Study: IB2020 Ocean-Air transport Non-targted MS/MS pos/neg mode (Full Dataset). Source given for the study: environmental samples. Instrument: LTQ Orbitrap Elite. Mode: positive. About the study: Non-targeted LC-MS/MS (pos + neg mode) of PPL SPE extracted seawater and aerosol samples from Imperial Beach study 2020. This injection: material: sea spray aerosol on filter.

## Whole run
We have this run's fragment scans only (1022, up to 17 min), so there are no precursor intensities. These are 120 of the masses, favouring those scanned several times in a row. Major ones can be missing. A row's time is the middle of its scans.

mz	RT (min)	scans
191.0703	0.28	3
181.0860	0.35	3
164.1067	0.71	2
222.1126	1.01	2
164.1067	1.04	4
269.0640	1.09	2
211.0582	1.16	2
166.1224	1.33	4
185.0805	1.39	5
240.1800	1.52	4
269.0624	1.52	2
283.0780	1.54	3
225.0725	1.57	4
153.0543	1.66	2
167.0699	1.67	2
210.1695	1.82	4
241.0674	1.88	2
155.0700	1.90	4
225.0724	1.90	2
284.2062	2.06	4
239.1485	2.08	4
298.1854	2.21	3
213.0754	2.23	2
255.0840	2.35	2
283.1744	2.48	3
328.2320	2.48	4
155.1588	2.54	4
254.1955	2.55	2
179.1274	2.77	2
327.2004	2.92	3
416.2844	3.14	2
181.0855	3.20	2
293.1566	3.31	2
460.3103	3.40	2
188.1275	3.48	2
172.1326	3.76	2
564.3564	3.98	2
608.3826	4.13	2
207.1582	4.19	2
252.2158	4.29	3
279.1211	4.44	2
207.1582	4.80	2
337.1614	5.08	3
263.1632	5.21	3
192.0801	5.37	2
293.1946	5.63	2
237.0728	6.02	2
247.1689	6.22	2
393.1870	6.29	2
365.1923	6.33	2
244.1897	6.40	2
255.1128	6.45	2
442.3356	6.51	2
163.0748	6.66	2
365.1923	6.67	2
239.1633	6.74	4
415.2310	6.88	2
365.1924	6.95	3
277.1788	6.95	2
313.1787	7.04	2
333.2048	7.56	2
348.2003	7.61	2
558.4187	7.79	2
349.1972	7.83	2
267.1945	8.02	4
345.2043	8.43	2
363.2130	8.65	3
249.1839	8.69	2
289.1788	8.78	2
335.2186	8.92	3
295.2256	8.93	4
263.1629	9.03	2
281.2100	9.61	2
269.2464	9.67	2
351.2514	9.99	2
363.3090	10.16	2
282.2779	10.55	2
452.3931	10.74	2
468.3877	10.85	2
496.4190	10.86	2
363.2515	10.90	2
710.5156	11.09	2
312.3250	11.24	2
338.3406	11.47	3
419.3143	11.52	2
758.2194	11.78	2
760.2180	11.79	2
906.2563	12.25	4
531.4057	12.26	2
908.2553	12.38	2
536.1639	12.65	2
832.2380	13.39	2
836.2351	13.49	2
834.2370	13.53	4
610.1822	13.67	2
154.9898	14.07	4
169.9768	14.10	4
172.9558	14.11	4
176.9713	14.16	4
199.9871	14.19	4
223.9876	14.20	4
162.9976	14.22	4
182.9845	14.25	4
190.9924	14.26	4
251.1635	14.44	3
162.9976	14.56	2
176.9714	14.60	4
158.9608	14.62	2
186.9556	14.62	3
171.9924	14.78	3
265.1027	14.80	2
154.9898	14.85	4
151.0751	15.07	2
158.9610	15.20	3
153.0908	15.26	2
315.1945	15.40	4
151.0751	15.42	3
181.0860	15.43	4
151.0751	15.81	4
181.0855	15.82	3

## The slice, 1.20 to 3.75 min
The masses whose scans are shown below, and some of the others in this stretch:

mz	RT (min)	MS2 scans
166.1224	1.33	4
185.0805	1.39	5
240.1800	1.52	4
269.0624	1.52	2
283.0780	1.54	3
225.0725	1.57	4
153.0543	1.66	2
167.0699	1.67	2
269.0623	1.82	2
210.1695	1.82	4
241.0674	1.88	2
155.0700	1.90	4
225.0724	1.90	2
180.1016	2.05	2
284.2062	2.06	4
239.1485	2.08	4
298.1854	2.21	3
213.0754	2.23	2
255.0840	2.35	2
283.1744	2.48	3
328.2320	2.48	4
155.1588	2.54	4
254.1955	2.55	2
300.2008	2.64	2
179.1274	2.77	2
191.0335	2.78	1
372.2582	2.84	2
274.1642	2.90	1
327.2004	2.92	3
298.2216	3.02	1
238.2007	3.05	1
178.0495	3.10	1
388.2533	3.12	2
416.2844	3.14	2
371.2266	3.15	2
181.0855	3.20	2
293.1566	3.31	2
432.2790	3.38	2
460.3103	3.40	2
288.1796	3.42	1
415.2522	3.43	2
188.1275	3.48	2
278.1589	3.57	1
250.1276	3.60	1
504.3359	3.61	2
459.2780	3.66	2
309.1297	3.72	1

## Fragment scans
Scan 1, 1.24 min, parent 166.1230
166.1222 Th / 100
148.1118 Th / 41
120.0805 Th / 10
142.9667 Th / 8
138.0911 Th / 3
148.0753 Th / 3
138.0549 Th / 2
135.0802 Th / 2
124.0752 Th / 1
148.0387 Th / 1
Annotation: Neutral losses: H2O to 148.1118, C2H6O to 120.0805. Small ions: 148.1118 C10H14N+, 138.0911 C8H12NO+, 120.0805 C8H10N+. Possible markers: 120.0805 (phenylalanine immonium).

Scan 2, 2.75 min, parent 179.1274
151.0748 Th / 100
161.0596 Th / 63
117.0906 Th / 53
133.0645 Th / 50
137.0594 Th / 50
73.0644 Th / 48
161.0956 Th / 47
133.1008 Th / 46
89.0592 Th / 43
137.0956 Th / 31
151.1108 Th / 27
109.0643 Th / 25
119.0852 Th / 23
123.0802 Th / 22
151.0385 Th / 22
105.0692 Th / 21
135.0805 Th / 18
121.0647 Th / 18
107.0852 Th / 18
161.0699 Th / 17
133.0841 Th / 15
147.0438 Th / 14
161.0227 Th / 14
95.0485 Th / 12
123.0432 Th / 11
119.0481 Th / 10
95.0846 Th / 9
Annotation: Ion formula C8H19O4+; adduct and structure open.

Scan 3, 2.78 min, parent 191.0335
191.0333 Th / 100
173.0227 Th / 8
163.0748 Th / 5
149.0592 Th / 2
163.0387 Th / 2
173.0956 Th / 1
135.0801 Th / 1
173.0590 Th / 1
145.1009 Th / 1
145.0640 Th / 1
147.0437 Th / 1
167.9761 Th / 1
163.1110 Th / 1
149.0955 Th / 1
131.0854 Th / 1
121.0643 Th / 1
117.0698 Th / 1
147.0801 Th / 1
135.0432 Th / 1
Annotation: Ion C10H7O4+, likely [M+H]+ of C10H6O4; structure open.

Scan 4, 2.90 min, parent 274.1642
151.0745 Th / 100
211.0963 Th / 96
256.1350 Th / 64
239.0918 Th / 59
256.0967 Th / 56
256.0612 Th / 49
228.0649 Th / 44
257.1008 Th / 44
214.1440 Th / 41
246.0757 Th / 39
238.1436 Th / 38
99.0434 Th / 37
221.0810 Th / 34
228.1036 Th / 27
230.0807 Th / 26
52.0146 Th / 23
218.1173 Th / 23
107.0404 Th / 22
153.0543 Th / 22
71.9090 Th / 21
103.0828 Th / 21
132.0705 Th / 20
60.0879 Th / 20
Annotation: Neutral losses: 2 H2O to 238.1436, C2H4O2 to 214.1440. Small ions: 99.0434 C5H7O2+.

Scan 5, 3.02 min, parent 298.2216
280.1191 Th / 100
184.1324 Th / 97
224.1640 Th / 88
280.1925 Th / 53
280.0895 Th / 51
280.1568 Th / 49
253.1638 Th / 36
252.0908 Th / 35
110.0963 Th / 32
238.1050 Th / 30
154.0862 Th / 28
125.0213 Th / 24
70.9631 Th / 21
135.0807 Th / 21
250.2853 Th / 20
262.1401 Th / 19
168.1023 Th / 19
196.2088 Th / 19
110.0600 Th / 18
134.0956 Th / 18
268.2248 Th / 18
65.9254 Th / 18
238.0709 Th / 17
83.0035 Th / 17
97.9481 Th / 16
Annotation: Tentative composition C13H32NO6+. This scan alone may not settle the call.

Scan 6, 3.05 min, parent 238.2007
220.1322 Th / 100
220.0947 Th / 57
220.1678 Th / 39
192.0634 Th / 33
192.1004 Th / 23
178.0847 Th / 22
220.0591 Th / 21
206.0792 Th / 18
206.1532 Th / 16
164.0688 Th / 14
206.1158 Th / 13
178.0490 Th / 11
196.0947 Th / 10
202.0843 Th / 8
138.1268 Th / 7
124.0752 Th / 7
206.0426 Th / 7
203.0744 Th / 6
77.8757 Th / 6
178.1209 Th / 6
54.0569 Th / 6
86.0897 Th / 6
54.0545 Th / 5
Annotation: No confident match or formula.

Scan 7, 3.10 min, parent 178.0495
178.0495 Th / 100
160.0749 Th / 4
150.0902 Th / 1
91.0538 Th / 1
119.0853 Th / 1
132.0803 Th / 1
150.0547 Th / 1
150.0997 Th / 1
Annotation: Neutral losses: CO to 150.0547. Small ions: 91.0538 C7H7+. Possible markers: 91.0538 (benzyl or tropylium).

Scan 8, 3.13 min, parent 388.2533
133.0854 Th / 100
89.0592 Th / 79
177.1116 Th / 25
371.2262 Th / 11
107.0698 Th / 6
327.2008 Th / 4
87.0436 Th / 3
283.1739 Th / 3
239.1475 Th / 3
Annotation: Best structure, with high confidence: Octaethylene glycol, OCCOCCOCCOCCOCCOCCOCCOCCO (C16H34O9, [M+NH4]+). Confidence 0.90. Class: Organooxygen compounds.
Peaks:
  371.2262: C16H35O9+ loss of NH3
  327.2008: C14H31O8+ (*OCCOCCOCCOCCOCCOCCOCCO)
  177.1116: C8H17O4+ (*CCOCCOCCOCCO)
  133.0854: C6H13O3+ (*CCOCCOCCO)
  107.0698: C4H11O3+ (*OCCOCCO)
  89.0592: C4H9O2+ (*CCOCCO)
Chance of each structure for C16H34O9 [M+NH4]+:
  Octaethylene glycol, OCCOCCOCCOCCOCCOCCOCCOCCO 0.90
  other 0.10

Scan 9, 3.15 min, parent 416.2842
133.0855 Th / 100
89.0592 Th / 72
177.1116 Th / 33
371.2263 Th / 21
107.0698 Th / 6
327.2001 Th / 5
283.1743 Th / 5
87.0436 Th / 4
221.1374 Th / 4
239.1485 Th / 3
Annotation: Ion C18H42NO9+, likely [M+NH4]+ of C18H38O9; structure open. Confidence 0.84. Class: Organooxygen compounds.
Peaks:
  371.2263: C16H35O9+ loss of C2H7N
  327.2001: C14H31O8+ loss of C4H11NO
  283.1743: C12H27O7+
  177.1116: C8H17O4+
  133.0855: C6H13O3+
  107.0698: C4H11O3+
  89.0592: C4H9O2+
Chance of each structure for C18H38O9 [M+NH4]+:
  3,6,9,12,15,18,21,24-octaoxahexacosan-1-ol, CCOCCOCCOCCOCCOCCOCCOCCOCCO 0.41
  other 0.59

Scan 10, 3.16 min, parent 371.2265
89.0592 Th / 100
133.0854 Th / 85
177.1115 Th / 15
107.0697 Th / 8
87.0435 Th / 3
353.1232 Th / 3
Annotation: Elutes with scan 8, and together they fit one molecule, C16H34O9, as [M+NH4]+ there and [M+H]+ here. [M+H]+ of C16H34O9; best candidate, uncertain: Octaethylene glycol, OCCOCCOCCOCCOCCOCCOCCOCCO. Confidence 0.57. Class: Organooxygen compounds.
Peaks:
  177.1115: C8H17O4+
  133.0854: C6H13O3+
  107.0697: C4H11O3+
  89.0592: C4H9O2+
Chance of each structure for C16H34O9 [M+H]+:
  Octaethylene glycol, OCCOCCOCCOCCOCCOCCOCCOCCO 0.57
  other 0.43

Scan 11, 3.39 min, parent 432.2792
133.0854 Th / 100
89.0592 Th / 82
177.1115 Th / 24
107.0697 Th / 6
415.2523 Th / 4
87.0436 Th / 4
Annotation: Likely Nonaethylene glycol, OCCOCCOCCOCCOCCOCCOCCOCCOCCO (C18H38O10, [M+NH4]+). Confidence 0.88. Class: Organooxygen compounds.
Peaks:
  415.2523: C18H39O10+ loss of NH3
  177.1115: C8H17O4+ (*CCOCCOCCOCCO)
  133.0854: C6H13O3+ (*CCOCCOCCO)
  107.0697: C4H11O3+ (*OCCOCCO)
  89.0592: C4H9O2+ (*CCOCCO)
Chance of each structure for C18H38O10 [M+NH4]+:
  Nonaethylene glycol, OCCOCCOCCOCCOCCOCCOCCOCCOCCO 0.88
  other 0.12

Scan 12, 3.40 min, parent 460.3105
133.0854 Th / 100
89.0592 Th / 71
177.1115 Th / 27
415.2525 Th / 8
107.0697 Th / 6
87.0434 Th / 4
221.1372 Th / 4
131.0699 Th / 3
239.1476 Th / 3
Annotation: [M+NH4]+ of C20H42O10; best candidate, uncertain: PEG-10EO, CCOCCOCCOCCOCCOCCOCCOCCOCCOCCO. Confidence 0.54. Class: Organooxygen compounds.
Peaks:
  415.2525: C18H39O10+ loss of C2H7N
  221.1372: C10H21O5+
  177.1115: C8H17O4+
  133.0854: C6H13O3+
  107.0697: C4H11O3+
  89.0592: C4H9O2+
  87.0434: C4H7O2+
Chance of each structure for C20H42O10 [M+NH4]+:
  PEG-10EO, CCOCCOCCOCCOCCOCCOCCOCCOCCOCCO 0.54
  other 0.46

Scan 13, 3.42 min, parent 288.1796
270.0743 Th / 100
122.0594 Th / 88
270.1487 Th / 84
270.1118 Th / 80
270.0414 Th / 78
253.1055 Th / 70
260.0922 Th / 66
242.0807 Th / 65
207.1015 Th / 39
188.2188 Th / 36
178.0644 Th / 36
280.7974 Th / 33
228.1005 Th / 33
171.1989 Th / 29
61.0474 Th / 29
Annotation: Tentative composition C14H26NO5+. This scan alone may not settle the call.

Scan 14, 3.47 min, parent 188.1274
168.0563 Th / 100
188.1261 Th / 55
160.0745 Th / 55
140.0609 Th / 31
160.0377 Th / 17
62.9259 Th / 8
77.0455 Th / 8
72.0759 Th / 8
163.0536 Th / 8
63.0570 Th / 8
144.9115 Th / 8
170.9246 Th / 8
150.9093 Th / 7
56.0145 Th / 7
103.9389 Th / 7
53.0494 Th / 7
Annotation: Ion formula C9H18NO3+; adduct and structure open. This scan alone may not settle the call.

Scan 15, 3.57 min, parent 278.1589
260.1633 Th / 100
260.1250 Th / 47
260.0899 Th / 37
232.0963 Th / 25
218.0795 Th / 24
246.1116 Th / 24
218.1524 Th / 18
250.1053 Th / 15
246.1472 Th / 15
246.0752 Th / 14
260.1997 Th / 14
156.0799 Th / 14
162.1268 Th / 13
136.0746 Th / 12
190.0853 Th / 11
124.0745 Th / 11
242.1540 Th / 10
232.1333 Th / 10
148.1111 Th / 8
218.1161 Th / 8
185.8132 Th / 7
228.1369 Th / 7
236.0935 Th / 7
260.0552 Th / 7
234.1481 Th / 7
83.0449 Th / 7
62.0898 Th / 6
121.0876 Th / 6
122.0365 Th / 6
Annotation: Tentative composition C12H24NO6+. This ion alone may not settle the call.

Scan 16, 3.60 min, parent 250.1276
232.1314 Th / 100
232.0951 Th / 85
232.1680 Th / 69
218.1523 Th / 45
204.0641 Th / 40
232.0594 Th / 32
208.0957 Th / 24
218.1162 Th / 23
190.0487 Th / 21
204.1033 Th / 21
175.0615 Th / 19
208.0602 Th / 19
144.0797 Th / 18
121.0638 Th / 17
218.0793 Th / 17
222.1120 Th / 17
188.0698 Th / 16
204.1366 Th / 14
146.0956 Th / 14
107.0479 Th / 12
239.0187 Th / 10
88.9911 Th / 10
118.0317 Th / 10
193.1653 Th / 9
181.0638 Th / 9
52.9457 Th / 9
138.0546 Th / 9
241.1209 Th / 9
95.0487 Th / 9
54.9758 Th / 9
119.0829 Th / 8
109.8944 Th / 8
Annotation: Ion formula C10H20NO6+; adduct and structure open. This scan alone may not settle the call.

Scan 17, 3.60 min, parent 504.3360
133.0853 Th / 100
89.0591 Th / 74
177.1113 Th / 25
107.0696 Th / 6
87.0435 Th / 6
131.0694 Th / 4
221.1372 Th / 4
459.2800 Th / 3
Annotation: [M+NH4]+ of C22H46O11; best candidate, uncertain: CCOCCOCCOCCOCCOCCOCCOCCOCCOCCOCCO. Confidence 0.64. Class: Organooxygen compounds.
Peaks:
  177.1113: C8H17O4+
  133.0853: C6H13O3+
  131.0694: C6H11O3+
  107.0696: C4H11O3+
  89.0591: C4H9O2+
  87.0435: C4H7O2+
Chance of each structure for C22H46O11 [M+NH4]+:
  CCOCCOCCOCCOCCOCCOCCOCCOCCOCCOCCO 0.64
  OCCOCCOCCOCCOCCCCOCCOCCOCCOCCOCCO 0.03
  other 0.33

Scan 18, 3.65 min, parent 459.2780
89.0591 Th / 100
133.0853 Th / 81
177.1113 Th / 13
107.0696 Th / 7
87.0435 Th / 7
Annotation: Likely decaethylene glycol, OCCOCCOCCOCCOCCOCCOCCOCCOCCOCCO (C20H42O11, [M+H]+). Confidence 0.72. Class: Organooxygen compounds.
Peaks:
  177.1113: C8H17O4+ (*CCOCCOCCOCCO)
  133.0853: C6H13O3+ (*CCOCCOCCO)
  107.0696: C4H11O3+ (*OCCOCCO)
  89.0591: C4H9O2+ (*CCOCCO)
  87.0435: C4H7O2+
Chance of each structure for C20H42O11 [M+H]+:
  decaethylene glycol, OCCOCCOCCOCCOCCOCCOCCOCCOCCOCCO 0.72
  other 0.28

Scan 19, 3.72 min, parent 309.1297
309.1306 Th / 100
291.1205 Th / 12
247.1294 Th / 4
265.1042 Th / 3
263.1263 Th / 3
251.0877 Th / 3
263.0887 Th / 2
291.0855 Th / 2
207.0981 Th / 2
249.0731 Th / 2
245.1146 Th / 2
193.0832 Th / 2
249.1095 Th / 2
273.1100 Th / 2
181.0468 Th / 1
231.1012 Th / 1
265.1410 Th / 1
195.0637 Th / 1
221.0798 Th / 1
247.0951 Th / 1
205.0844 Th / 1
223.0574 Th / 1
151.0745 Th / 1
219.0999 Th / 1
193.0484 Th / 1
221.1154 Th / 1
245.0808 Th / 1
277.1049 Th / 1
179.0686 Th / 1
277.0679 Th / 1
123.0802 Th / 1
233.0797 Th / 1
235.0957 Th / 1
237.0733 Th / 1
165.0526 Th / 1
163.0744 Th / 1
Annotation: Ion C14H22NaO6+, likely [M+Na]+ of C14H22O6; structure open. Confidence 0.87.
Peaks:
  309.1306: C14H22NaO6+ precursor
  265.1042: C12H18NaO5+ loss of C2H4O
  263.0887: C12H16NaO5+ loss of C2H6O
  251.0877: C11H16NaO5+ loss of C3H6O
  249.1095: C12H18NaO4+ loss of C2H4O2
  249.0731: C11H14NaO5+ loss of C3H8O
  247.1294: C13H20NaO3+ loss of CH2O3
  245.1146: C13H18NaO3+ loss of CH2O2 + H2O
  237.0733: C10H14NaO5+ loss of C4H8O
  235.0957: C13H15O4+
  231.1012: C14H15O3+
  223.0574: C9H12NaO5+ loss of C5H10O
  221.1154: C13H17O3+
  221.0798: C12H13O4+
  219.0999: C13H15O3+
  207.0981: C10H16NaO3+
  205.0844: C12H13O3+
  195.0637: C10H11O4+
  193.0832: C9H14NaO3+
  181.0468: C7H10NaO4+
  179.0686: C10H11O3+
  163.0744: C10H11O2+
  151.0745: C9H11O2+
  123.0802: C8H11O+

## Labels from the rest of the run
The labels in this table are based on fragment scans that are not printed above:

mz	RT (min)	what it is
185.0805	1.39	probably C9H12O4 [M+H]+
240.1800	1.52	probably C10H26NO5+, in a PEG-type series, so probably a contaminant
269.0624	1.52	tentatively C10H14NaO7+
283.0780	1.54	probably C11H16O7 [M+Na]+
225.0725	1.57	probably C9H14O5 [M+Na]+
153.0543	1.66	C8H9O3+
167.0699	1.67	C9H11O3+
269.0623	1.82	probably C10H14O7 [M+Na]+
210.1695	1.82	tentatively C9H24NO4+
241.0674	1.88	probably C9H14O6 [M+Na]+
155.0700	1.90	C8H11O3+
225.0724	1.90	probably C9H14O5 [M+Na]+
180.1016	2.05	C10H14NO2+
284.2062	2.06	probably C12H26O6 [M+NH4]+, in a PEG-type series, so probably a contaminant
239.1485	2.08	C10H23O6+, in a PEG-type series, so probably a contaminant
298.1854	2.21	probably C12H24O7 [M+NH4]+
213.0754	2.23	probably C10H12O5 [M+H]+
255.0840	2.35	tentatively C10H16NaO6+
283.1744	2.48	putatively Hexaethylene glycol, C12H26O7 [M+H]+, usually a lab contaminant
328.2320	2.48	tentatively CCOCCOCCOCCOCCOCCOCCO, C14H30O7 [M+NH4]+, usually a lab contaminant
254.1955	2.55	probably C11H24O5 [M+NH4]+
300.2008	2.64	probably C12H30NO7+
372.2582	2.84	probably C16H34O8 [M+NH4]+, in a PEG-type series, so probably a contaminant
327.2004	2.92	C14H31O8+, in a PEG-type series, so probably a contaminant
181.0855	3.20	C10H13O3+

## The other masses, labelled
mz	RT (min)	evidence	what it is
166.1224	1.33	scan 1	no label
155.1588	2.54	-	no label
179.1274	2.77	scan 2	probably C8H19O4+
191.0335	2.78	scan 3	probably C10H6O4 [M+H]+
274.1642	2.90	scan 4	no label
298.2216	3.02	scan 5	tentatively C13H32NO6+
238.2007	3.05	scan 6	no label
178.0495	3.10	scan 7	no label
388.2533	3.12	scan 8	Octaethylene glycol, C16H34O9 [M+NH4]+, usually a lab contaminant
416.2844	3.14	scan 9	probably C18H38O9 [M+NH4]+, in a PEG-type series, so probably a contaminant
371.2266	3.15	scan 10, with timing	probably [M+H]+ of the molecule that gives 388.2533 (Octaethylene glycol), usually a lab contaminant
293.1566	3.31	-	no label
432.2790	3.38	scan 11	likely Nonaethylene glycol, C18H38O10 [M+NH4]+, usually a lab contaminant
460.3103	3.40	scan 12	tentatively PEG-10EO, C20H42O10 [M+NH4]+, usually a lab contaminant
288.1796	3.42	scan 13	tentatively C14H26NO5+
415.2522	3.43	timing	probably [M+H]+ of the molecule that gives 432.2790 (likely Nonaethylene glycol), usually a lab contaminant
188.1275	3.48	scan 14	probably C9H18NO3+
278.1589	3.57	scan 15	tentatively C12H24NO6+
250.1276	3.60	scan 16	probably C10H20NO6+
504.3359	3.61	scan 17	tentatively CCOCCOCCOCCOCCOCCOCCOCCOCCOCCOCCO, C22H46O11 [M+NH4]+, usually a lab contaminant
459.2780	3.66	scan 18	likely decaethylene glycol, C20H42O11 [M+H]+, usually a lab contaminant
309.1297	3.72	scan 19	probably C14H22O6 [M+Na]+

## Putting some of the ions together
- At 3.12 min, 2 masses probably come from one molecule, Octaethylene glycol (C16H34O9), usually a lab contaminant: 388.2533 [M+NH4]+ and 371.2266 [M+H]+.
- At 3.38 min, 2 masses probably come from one molecule, likely Nonaethylene glycol (C18H38O10), usually a lab contaminant: 432.2790 [M+NH4]+ and 415.2522 [M+H]+.